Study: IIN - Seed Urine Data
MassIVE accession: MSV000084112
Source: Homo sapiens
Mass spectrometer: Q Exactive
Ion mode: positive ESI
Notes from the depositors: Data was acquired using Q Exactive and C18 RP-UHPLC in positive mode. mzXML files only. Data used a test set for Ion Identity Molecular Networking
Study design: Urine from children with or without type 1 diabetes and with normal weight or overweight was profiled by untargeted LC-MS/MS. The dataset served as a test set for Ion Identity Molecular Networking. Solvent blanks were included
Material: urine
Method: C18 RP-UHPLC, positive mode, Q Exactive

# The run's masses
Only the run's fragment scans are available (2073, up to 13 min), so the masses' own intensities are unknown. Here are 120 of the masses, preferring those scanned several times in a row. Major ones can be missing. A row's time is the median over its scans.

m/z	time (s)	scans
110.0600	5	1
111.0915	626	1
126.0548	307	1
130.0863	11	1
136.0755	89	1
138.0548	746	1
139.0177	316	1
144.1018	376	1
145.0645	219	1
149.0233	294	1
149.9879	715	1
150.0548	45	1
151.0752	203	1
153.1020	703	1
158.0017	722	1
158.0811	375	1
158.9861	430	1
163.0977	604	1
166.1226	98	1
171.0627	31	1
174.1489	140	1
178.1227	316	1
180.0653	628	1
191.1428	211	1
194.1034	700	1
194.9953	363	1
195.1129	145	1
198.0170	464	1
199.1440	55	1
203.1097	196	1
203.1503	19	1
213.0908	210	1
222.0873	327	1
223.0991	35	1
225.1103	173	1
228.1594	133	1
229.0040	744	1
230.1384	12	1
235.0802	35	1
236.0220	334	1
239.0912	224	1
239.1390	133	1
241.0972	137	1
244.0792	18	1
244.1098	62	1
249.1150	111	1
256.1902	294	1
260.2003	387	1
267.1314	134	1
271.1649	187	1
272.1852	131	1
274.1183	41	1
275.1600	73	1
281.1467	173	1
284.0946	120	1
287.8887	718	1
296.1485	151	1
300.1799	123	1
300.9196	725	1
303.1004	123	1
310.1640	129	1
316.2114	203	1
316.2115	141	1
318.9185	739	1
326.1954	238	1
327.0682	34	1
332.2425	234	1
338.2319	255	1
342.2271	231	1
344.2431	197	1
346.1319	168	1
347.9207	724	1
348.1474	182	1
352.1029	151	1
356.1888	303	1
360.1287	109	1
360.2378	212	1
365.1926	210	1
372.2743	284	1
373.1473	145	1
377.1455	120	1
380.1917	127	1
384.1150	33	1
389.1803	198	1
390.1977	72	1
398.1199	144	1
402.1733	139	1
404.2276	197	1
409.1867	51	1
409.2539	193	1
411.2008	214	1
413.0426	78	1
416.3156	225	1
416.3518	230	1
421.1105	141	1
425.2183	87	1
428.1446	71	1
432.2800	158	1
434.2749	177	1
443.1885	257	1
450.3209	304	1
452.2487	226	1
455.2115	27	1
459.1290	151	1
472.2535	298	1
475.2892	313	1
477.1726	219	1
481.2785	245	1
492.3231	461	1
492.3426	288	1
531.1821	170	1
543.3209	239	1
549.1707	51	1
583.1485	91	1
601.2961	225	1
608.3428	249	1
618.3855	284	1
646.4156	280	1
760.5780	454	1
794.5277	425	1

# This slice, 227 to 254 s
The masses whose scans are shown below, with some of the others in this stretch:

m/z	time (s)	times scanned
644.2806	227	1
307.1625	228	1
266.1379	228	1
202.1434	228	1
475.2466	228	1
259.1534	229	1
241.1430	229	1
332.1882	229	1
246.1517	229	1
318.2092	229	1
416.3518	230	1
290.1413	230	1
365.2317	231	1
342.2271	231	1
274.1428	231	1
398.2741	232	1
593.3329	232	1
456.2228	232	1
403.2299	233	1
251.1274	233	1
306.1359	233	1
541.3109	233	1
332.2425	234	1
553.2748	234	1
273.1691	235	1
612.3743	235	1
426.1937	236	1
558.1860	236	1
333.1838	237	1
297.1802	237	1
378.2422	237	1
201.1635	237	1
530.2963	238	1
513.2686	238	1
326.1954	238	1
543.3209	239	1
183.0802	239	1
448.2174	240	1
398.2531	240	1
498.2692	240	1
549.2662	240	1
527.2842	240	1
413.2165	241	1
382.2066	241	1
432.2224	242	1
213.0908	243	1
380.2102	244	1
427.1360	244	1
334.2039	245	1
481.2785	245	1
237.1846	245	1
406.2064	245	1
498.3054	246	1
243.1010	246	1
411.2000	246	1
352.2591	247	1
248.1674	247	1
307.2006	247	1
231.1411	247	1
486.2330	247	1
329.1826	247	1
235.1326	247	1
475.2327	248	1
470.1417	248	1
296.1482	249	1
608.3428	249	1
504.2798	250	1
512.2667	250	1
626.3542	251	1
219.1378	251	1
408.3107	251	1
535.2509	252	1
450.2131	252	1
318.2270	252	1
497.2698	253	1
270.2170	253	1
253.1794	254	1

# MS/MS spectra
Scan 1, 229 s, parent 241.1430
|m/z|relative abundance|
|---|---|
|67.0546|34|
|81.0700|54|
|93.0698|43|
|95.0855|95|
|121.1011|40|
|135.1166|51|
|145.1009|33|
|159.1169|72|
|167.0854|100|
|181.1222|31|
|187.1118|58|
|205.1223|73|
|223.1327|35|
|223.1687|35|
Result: Losses from the precursor: H2O to 223.1327, 2 H2O to 205.1223, 3 H2O to 187.1118, C6H10O4 to 95.0855. Assigned ions: 205.1223 C13H17O2+, 187.1118 C13H15O+, 159.1169 C12H15+, 95.0855 C7H11+. Ion formula C13H21O4+; adduct and structure open. Confidence 0.99.

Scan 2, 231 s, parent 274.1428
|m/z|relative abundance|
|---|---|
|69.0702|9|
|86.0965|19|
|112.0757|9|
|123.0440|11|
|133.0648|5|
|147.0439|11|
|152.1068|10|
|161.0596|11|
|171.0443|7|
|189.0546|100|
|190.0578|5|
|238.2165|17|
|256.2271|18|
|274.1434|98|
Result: Assigned ions: 189.0546 C11H9O3+, 161.0596 C10H9O2+, 123.0440 C7H7O2+, 86.0965 C5H12N+. Tentatively O=C(C=CC=Cc1ccc(O)c(O)c1)N1CCCCC1 or a related isomer (C16H19NO3, [M+H]+). Confidence 0.51.
Structure candidates for C16H19NO3 [M+H]+, most likely first:
- 41% O=C(C=CC=Cc1ccc(O)c(O)c1)N1CCCCC1
- 59% none of these

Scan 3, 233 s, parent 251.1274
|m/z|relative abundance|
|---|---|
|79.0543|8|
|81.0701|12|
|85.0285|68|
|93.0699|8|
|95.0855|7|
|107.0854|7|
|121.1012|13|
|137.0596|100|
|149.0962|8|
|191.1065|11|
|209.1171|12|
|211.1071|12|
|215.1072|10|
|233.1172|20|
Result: Assigned ions: 233.1172 C14H17O3+, 209.1171 C12H17O3+, 137.0596 C8H9O2+, 121.1012 C9H13+, 85.0285 C4H5O2+, 81.0701 C6H9+. Ion formula C14H19O4+; adduct and structure open. Confidence 1.00.

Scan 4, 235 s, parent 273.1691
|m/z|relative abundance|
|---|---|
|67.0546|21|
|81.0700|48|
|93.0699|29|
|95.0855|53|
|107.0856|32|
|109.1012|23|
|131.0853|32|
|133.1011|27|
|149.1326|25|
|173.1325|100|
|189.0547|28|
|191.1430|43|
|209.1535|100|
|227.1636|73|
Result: Losses from the precursor: CH2O2 to 227.1636, CH2O2 + H2O to 209.1535. C14H25O5+; most likely C14H24O5 as [M+H]+. No structure assigned. Confidence 0.84.
Structure candidates for C14H24O5 [M+H]+, most likely first:
- 13% 2-oxotetradecanedioic acid, O=C(O)CCCCCCCCCCCC(=O)C(=O)O
- 87% none of these

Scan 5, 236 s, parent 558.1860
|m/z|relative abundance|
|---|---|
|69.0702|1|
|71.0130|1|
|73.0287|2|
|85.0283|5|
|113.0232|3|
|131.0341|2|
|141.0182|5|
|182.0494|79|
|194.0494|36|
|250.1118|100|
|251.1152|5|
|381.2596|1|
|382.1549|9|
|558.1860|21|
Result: Assigned product ions: 382.1549 C16H24N5O4S+, 194.0494 C7H8N5S+, 182.0494 C6H8N5S+, 85.0283 C4H5O2+. C22H32N5O10S+; most likely C22H31N5O10S as [M+H]+. No structure assigned. Confidence 0.96. Class: Purine nucleosides.

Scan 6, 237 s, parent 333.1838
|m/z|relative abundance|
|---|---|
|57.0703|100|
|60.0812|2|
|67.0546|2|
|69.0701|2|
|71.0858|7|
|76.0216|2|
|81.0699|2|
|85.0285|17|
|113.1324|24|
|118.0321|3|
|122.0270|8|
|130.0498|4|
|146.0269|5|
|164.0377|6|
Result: Low-mass fragments fit 113.1324 C8H17+, 85.0285 C4H5O2+, 71.0858 C5H11+, 57.0703 C4H9+. Commonly read as 85.0285 (the acylcarnitine marker), though other structures fit. Ranked ion formulas (unconfirmed): C15H29N2O4S+ 0.43. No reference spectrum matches.

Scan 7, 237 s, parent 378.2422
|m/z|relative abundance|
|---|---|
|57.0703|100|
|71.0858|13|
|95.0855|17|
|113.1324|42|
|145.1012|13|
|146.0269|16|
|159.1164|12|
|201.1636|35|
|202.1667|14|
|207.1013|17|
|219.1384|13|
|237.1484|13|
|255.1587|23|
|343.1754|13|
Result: Low-mass fragments fit 145.1012 C11H13+, 113.1324 C8H17+, 95.0855 C7H11+, 71.0858 C5H11+, 57.0703 C4H9+. Ranked ion formulas (unconfirmed): C17H36N3O4S+ 0.22. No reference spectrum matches.

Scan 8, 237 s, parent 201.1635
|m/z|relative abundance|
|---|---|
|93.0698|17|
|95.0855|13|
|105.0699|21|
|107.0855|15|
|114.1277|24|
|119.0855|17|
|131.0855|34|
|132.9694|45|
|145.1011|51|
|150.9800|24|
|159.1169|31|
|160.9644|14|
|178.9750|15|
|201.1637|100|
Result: Peaks explained: 159.1169 C12H15+, 145.1011 C11H13+, 131.0855 C10H11+, 105.0699 C8H9+. Ion formula C15H21+; adduct and structure open. Confidence 0.98.

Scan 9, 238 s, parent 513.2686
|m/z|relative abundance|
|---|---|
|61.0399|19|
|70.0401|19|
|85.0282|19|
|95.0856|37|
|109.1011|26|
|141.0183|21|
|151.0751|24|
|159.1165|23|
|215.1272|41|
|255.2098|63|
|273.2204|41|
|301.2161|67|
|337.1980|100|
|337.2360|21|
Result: Losses from the precursor: C6H8O6 to 337.2360. Fragment formulas: 301.2161 C20H29O2+, 273.2204 C19H29O+, 255.2098 C19H27+, 215.1272 C11H19O4+. Ion formula probably C26H41O10+. Confidence 0.64.

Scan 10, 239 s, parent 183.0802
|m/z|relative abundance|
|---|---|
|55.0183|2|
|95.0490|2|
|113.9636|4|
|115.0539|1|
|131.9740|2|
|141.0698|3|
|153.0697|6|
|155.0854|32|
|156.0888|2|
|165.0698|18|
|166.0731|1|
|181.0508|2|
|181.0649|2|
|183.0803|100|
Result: Assigned ions: 165.0698 C13H9+, 155.0854 C12H11+, 153.0697 C12H9+, 141.0698 C11H9+, 95.0490 C6H7O+, 55.0183 C3H3O+. Ion formula C13H11O+; adduct and structure open. Confidence 1.00.

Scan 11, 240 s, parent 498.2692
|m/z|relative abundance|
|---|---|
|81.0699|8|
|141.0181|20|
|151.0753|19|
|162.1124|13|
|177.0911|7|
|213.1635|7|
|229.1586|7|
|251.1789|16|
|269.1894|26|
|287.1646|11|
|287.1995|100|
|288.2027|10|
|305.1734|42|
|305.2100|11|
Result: Peaks explained: 305.1734 C18H25O4+, 287.1995 C19H27O2+. C25H40NO9+; most likely C25H36O9 as [M+NH4]+. No structure assigned. Confidence 0.91. Class: Steroids and steroid derivatives.
Structure candidates for C25H36O9 [M+NH4]+, most likely first:
- 10% 11-Oxo-androsterone glucuronide, CC12CC(=O)C3C(CCC4CC(OC5OC(C(=O)O)C(O)C(O)C5O)CCC43C)C1CCC2=O
- 90% none of these

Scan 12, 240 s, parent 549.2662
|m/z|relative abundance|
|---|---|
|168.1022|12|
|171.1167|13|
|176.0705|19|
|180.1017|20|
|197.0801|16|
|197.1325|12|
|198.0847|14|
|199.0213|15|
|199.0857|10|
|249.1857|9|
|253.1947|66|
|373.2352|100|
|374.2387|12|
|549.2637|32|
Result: Losses from the precursor: C6H8O6 to 373.2352. Low-mass fragments fit 171.1167 C13H15+. Formula: undetermined. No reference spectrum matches.

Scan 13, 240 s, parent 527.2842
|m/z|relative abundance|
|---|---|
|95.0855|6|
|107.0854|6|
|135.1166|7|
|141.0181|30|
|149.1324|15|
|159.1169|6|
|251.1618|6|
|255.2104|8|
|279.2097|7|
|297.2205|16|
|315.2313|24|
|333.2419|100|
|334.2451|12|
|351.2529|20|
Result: Fragment formulas: 333.2419 C21H33O3+, 315.2313 C21H31O2+, 141.0181 C6H5O4+. C27H43O10+; most likely C27H42O10 as [M+H]+. No structure assigned. Confidence 0.95.
Structure candidates for C27H42O10 [M+H]+, most likely first:
- 8% CC12CC(=O)C3C(CCC4CC(OC5OC(C(=O)O)C(O)C(O)C5O)CCC43C)C1CCC2C(O)CO
- 4% CC12CCC(O)CC1CCC1C2CCC2(C)C1CCC2(O)C(=O)COC1OC(C(=O)O)C(O)C(O)C1O
- 88% none of these

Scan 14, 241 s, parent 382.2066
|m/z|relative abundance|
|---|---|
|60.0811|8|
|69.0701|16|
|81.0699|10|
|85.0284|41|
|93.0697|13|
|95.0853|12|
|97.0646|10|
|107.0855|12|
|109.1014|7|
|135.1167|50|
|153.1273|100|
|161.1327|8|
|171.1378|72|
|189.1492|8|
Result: Fragment formulas: 171.1378 C10H19O2+, 153.1273 C10H17O+. C16H32NO9+; most likely C16H28O9 as [M+NH4]+. No structure assigned. Confidence 0.98.

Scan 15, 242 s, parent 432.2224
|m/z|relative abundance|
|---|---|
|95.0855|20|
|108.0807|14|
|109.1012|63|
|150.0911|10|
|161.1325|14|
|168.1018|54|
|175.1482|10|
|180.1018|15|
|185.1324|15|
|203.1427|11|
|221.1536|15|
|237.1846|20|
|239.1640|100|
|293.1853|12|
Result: Peaks explained: 239.1640 C14H23O3+, 237.1846 C15H25O2+, 168.1018 C9H14NO2+, 109.1012 C8H13+. Ion formula C20H34NO9+; adduct and structure open. Confidence 0.93.

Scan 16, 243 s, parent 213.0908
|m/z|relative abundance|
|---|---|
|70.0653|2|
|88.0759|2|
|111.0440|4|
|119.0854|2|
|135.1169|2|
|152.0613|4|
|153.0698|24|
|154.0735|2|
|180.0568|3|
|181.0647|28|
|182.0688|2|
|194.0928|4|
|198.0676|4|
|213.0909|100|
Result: Fragments: 181.0647 C13H9O+, 153.0698 C12H9+, 111.0440 C6H7O2+. Ion formula C14H13O2+; adduct and structure open. Confidence 1.00.

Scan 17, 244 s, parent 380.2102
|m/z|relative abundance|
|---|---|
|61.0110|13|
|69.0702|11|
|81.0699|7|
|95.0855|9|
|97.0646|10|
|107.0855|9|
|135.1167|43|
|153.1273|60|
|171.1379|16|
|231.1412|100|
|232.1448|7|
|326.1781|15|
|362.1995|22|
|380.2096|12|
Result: Peaks explained: 362.1995 C17H32NO5S+, 231.1412 C12H23O2S+, 153.1273 C10H17O+, 135.1167 C10H15+. Ion formula probably C17H34NO6S+. Confidence 0.58.

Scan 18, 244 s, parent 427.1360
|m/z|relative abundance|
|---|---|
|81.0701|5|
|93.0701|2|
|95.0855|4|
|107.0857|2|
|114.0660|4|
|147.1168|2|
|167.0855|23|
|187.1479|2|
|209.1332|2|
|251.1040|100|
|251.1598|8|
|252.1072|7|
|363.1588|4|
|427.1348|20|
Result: Losses from the precursor: C6H8O6 to 251.1040. C18H28KO9+; most likely C18H28O9 as [M+K]+. No structure assigned. This ion alone may not settle the call. Confidence 0.88.

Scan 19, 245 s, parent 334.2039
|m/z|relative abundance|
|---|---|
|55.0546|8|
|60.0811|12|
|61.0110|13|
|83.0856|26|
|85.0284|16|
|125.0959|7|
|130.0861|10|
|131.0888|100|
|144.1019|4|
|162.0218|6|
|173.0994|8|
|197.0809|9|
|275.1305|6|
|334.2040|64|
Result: Low-mass fragments fit 130.0861 C6H12NO2+, 85.0284 C4H5O2+, 83.0856 C6H11+, 60.0811 C3H10N+, 55.0546 C4H7+. Commonly read as 85.0284 (the acylcarnitine marker), though other structures fit. Ranked ion formulas (unconfirmed): C16H32NO4S+ 0.75. If right, neutral C16H31NO4S, [M+H]+. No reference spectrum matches.

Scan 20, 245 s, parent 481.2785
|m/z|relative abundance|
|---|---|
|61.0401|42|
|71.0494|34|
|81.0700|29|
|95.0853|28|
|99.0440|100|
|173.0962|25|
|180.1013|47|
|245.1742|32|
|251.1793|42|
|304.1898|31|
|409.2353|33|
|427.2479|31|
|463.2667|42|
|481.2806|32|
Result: Losses from the precursor: 3 H2O to 427.2479. Low-mass fragments fit 99.0440 C5H7O2+, 95.0853 C7H11+, 81.0700 C6H9+, 71.0494 C4H7O+. Ranked ion formulas (unconfirmed): C25H38N4NaO4+ 0.10. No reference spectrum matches.

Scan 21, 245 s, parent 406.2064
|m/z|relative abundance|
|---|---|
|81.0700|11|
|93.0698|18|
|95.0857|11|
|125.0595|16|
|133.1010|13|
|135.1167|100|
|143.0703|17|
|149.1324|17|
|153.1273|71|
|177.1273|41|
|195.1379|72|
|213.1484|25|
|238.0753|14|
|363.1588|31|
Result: Appears at about the same time as scan 18, and the two masses fit one molecule, C18H28O9, as [M+K]+ there and [M+NH4]+ here. That would make the ion C18H32NO9+.

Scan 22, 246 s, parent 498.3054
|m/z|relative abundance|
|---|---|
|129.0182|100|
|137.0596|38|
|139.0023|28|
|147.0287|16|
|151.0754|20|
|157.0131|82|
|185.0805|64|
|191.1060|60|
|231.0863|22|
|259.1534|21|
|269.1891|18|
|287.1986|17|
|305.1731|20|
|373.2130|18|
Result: Peaks explained: 231.0863 C10H15O6+, 191.1060 C12H15O2+, 185.0805 C9H13O4+, 157.0131 C6H5O5+, 137.0596 C8H9O2+, 129.0182 C5H5O4+. Ion formula probably C26H44NO8+. Confidence 0.59.

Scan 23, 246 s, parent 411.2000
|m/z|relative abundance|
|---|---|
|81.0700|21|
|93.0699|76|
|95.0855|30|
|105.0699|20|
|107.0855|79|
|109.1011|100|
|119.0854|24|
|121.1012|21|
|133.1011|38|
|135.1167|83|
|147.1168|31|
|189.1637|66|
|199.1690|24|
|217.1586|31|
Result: Assigned product ions: 135.1167 C10H15+, 109.1011 C8H13+, 107.0855 C8H11+. Ion formula probably C21H31O8+. Confidence 0.81.

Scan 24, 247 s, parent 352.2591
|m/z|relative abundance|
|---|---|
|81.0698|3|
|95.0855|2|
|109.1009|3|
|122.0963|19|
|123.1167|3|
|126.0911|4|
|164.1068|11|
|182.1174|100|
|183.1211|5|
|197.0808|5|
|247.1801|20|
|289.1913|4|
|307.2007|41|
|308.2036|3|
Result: Losses from the precursor: C2H7N to 307.2007. Assigned ions: 307.2007 C17H27N2O3+, 182.1174 C10H16NO2+. Ion formula probably C19H34N3O3+. Confidence 0.82.

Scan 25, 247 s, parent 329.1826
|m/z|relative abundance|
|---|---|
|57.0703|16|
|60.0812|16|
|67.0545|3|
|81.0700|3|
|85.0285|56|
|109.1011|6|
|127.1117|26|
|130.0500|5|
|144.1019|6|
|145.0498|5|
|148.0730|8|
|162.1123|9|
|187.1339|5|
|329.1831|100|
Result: Low-mass fragments fit 162.1123 C7H16NO3+, 127.1117 C8H15O+, 85.0285 C4H5O2+, 60.0812 C3H10N+, 57.0703 C4H9+. Commonly read as 85.0285 (the acylcarnitine marker), though other structures fit. Formula: undetermined. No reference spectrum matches.

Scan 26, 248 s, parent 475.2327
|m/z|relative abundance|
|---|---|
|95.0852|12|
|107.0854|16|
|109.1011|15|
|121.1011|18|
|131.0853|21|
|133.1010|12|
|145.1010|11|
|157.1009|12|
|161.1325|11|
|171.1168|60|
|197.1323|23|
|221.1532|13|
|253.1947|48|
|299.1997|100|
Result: Losses from the precursor: C6H8O6 to 299.1997. Assigned ions: 299.1997 C20H27O2+, 253.1947 C19H25+, 197.1323 C15H17+, 171.1168 C13H15+. C26H35O8+; most likely C26H34O8 as [M+H]+. No structure assigned. Confidence 0.84.

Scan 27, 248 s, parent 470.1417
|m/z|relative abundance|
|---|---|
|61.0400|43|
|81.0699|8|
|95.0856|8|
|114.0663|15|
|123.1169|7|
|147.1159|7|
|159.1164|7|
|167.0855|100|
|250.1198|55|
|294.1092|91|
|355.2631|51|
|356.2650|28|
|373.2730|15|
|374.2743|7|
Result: Losses from the precursor: C6H8O6 to 294.1092. Low-mass fragments fit 159.1164 C12H15+, 123.1169 C9H15+, 114.0663 C4H8N3O+, 95.0856 C7H11+, 81.0699 C6H9+. Formula: undetermined. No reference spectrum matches.

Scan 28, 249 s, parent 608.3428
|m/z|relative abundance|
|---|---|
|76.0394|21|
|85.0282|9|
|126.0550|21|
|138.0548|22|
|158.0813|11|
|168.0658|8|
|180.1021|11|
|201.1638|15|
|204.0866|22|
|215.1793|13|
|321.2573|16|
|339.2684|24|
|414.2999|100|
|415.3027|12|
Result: Ion formula probably C32H50NO10+. Confidence 0.78. Class: Steroids and steroid derivatives.

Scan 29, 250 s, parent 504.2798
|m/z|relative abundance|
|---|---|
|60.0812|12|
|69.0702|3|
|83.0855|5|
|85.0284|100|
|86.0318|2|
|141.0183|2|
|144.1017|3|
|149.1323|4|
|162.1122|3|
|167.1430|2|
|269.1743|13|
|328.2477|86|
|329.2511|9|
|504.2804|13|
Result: Losses from the precursor: C6H8O6 to 328.2477. Ion formula probably C24H42NO10+. A better scan would help confirm this. Confidence 0.80.

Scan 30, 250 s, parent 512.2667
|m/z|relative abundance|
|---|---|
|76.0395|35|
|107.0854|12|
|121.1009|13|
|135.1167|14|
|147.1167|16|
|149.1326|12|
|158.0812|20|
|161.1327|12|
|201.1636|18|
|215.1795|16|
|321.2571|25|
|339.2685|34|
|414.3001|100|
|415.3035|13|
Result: Assigned ions: 414.3001 C26H40NO3+, 339.2685 C24H35O+, 321.2571 C24H33+, 201.1636 C15H21+, 158.0812 C7H12NO3+, 76.0395 C2H6NO2+. C26H42NO7S+; most likely C26H41NO7S as [M+H]+. No structure assigned. Confidence 0.76. Class: Steroids and steroid derivatives.

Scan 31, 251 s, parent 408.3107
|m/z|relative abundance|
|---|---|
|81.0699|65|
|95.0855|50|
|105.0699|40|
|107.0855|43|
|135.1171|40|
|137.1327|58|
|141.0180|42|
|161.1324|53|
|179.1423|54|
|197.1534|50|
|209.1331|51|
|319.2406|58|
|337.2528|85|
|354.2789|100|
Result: Losses from the precursor: 3 H2O to 354.2789. Fragments: 354.2789 C24H36NO+, 337.2528 C24H33O+, 319.2406 C24H31+, 81.0699 C6H9+. C24H42NO4+; most likely C24H41NO4 as [M+H]+. No structure assigned. Confidence 0.82. Class: Steroids and steroid derivatives.
Structure candidates for C24H41NO4 [M+H]+, most likely first:
- 13% CC(CCC(N)=O)C1CCC2C3C(O)CC4CC(O)CCC4(C)C3CC(O)C12C
- 87% none of these

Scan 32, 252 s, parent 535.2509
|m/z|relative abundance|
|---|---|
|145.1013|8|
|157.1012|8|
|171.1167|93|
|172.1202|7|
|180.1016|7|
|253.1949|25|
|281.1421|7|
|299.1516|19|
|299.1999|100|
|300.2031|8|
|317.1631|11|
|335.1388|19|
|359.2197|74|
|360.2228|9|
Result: Losses from the precursor: C6H8O6 to 359.2197. C26H40NaO10+; most likely C26H40O10 as [M+Na]+. No structure assigned. A better scan would help confirm this. Confidence 0.79.

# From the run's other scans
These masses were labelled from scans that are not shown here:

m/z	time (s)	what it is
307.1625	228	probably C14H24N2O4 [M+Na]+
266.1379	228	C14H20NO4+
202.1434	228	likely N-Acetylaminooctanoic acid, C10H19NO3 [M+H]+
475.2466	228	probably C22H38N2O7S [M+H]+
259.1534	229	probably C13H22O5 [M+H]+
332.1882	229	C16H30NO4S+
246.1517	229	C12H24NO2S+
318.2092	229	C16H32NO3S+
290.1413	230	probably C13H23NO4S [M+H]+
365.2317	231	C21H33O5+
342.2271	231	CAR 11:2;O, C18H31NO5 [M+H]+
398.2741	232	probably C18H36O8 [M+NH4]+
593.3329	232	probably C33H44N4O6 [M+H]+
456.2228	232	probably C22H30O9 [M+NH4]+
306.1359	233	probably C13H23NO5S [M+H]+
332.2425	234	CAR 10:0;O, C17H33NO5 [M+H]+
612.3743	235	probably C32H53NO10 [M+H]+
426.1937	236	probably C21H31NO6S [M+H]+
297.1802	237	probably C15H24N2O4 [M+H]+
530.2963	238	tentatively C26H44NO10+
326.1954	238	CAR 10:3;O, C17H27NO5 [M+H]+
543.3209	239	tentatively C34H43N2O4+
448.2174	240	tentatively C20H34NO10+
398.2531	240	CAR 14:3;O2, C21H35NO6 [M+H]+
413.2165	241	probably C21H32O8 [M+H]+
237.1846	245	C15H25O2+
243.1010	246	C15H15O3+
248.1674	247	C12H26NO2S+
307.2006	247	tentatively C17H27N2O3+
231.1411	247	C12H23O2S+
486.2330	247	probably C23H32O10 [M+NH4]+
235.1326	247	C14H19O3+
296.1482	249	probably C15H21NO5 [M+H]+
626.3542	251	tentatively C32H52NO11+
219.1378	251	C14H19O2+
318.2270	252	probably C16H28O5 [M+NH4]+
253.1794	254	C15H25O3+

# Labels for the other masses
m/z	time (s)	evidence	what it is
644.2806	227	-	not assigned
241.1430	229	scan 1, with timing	probably [M+H-H2O]+ of the molecule that gives 259.1534 (C13H22O5)
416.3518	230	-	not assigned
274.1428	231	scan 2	tentatively O=C(C=CC=Cc1ccc(O)c(O)c1)N1CCCCC1 or an isomer, C16H19NO3 [M+H]+
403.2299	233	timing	probably [M+Na]+ of the molecule that gives 398.2741 (C18H36O8)
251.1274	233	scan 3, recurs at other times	C14H19O4+ (perhaps background, or a peak's tail)
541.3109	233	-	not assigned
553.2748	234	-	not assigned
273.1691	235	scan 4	probably C14H24O5 [M+H]+
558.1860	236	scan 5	probably C22H31N5O10S [M+H]+
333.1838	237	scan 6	not assigned
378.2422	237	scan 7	not assigned
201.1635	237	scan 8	C15H21+
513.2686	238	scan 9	tentatively C26H41O10+
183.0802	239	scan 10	C13H11O+
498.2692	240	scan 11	probably C25H36O9 [M+NH4]+
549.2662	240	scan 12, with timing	probably [M+Na]+ of the molecule that gives 527.2842 (C27H42O10)
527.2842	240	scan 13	probably C27H42O10 [M+H]+
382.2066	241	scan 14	probably C16H28O9 [M+NH4]+
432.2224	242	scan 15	C20H34NO9+
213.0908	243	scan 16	C14H13O2+
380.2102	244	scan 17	tentatively C17H34NO6S+
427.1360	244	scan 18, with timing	probably [M+K]+ of the molecule that gives 406.2064 (C18H28O9)
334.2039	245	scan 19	not assigned
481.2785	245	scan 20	not assigned
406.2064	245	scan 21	probably C18H28O9 [M+NH4]+
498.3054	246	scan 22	tentatively C26H44NO8+
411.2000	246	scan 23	tentatively C21H31O8+
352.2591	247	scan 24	tentatively C19H34N3O3+
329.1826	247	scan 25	not assigned
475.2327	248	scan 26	probably C26H34O8 [M+H]+
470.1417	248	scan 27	not assigned
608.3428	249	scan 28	tentatively C32H50NO10+
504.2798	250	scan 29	tentatively C24H42NO10+
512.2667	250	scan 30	probably C26H41NO7S [M+H]+
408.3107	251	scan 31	probably C24H41NO4 [M+H]+
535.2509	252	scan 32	probably C26H40O10 [M+Na]+
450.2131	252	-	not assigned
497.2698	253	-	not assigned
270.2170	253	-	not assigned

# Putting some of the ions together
- At 229 s, 2 masses probably come from one molecule, C13H22O5: 259.1534 [M+H]+ and 241.1430 [M+H-H2O]+.
- At 232 s, 2 masses probably come from one molecule, C18H36O8: 398.2741 [M+NH4]+ and 403.2299 [M+Na]+.
- At 240 s, 2 masses probably come from one molecule, C27H42O10: 527.2842 [M+H]+ and 549.2662 [M+Na]+.
- At 245 s, 2 masses probably come from one molecule, C18H28O9: 406.2064 [M+NH4]+ and 427.1360 [M+K]+.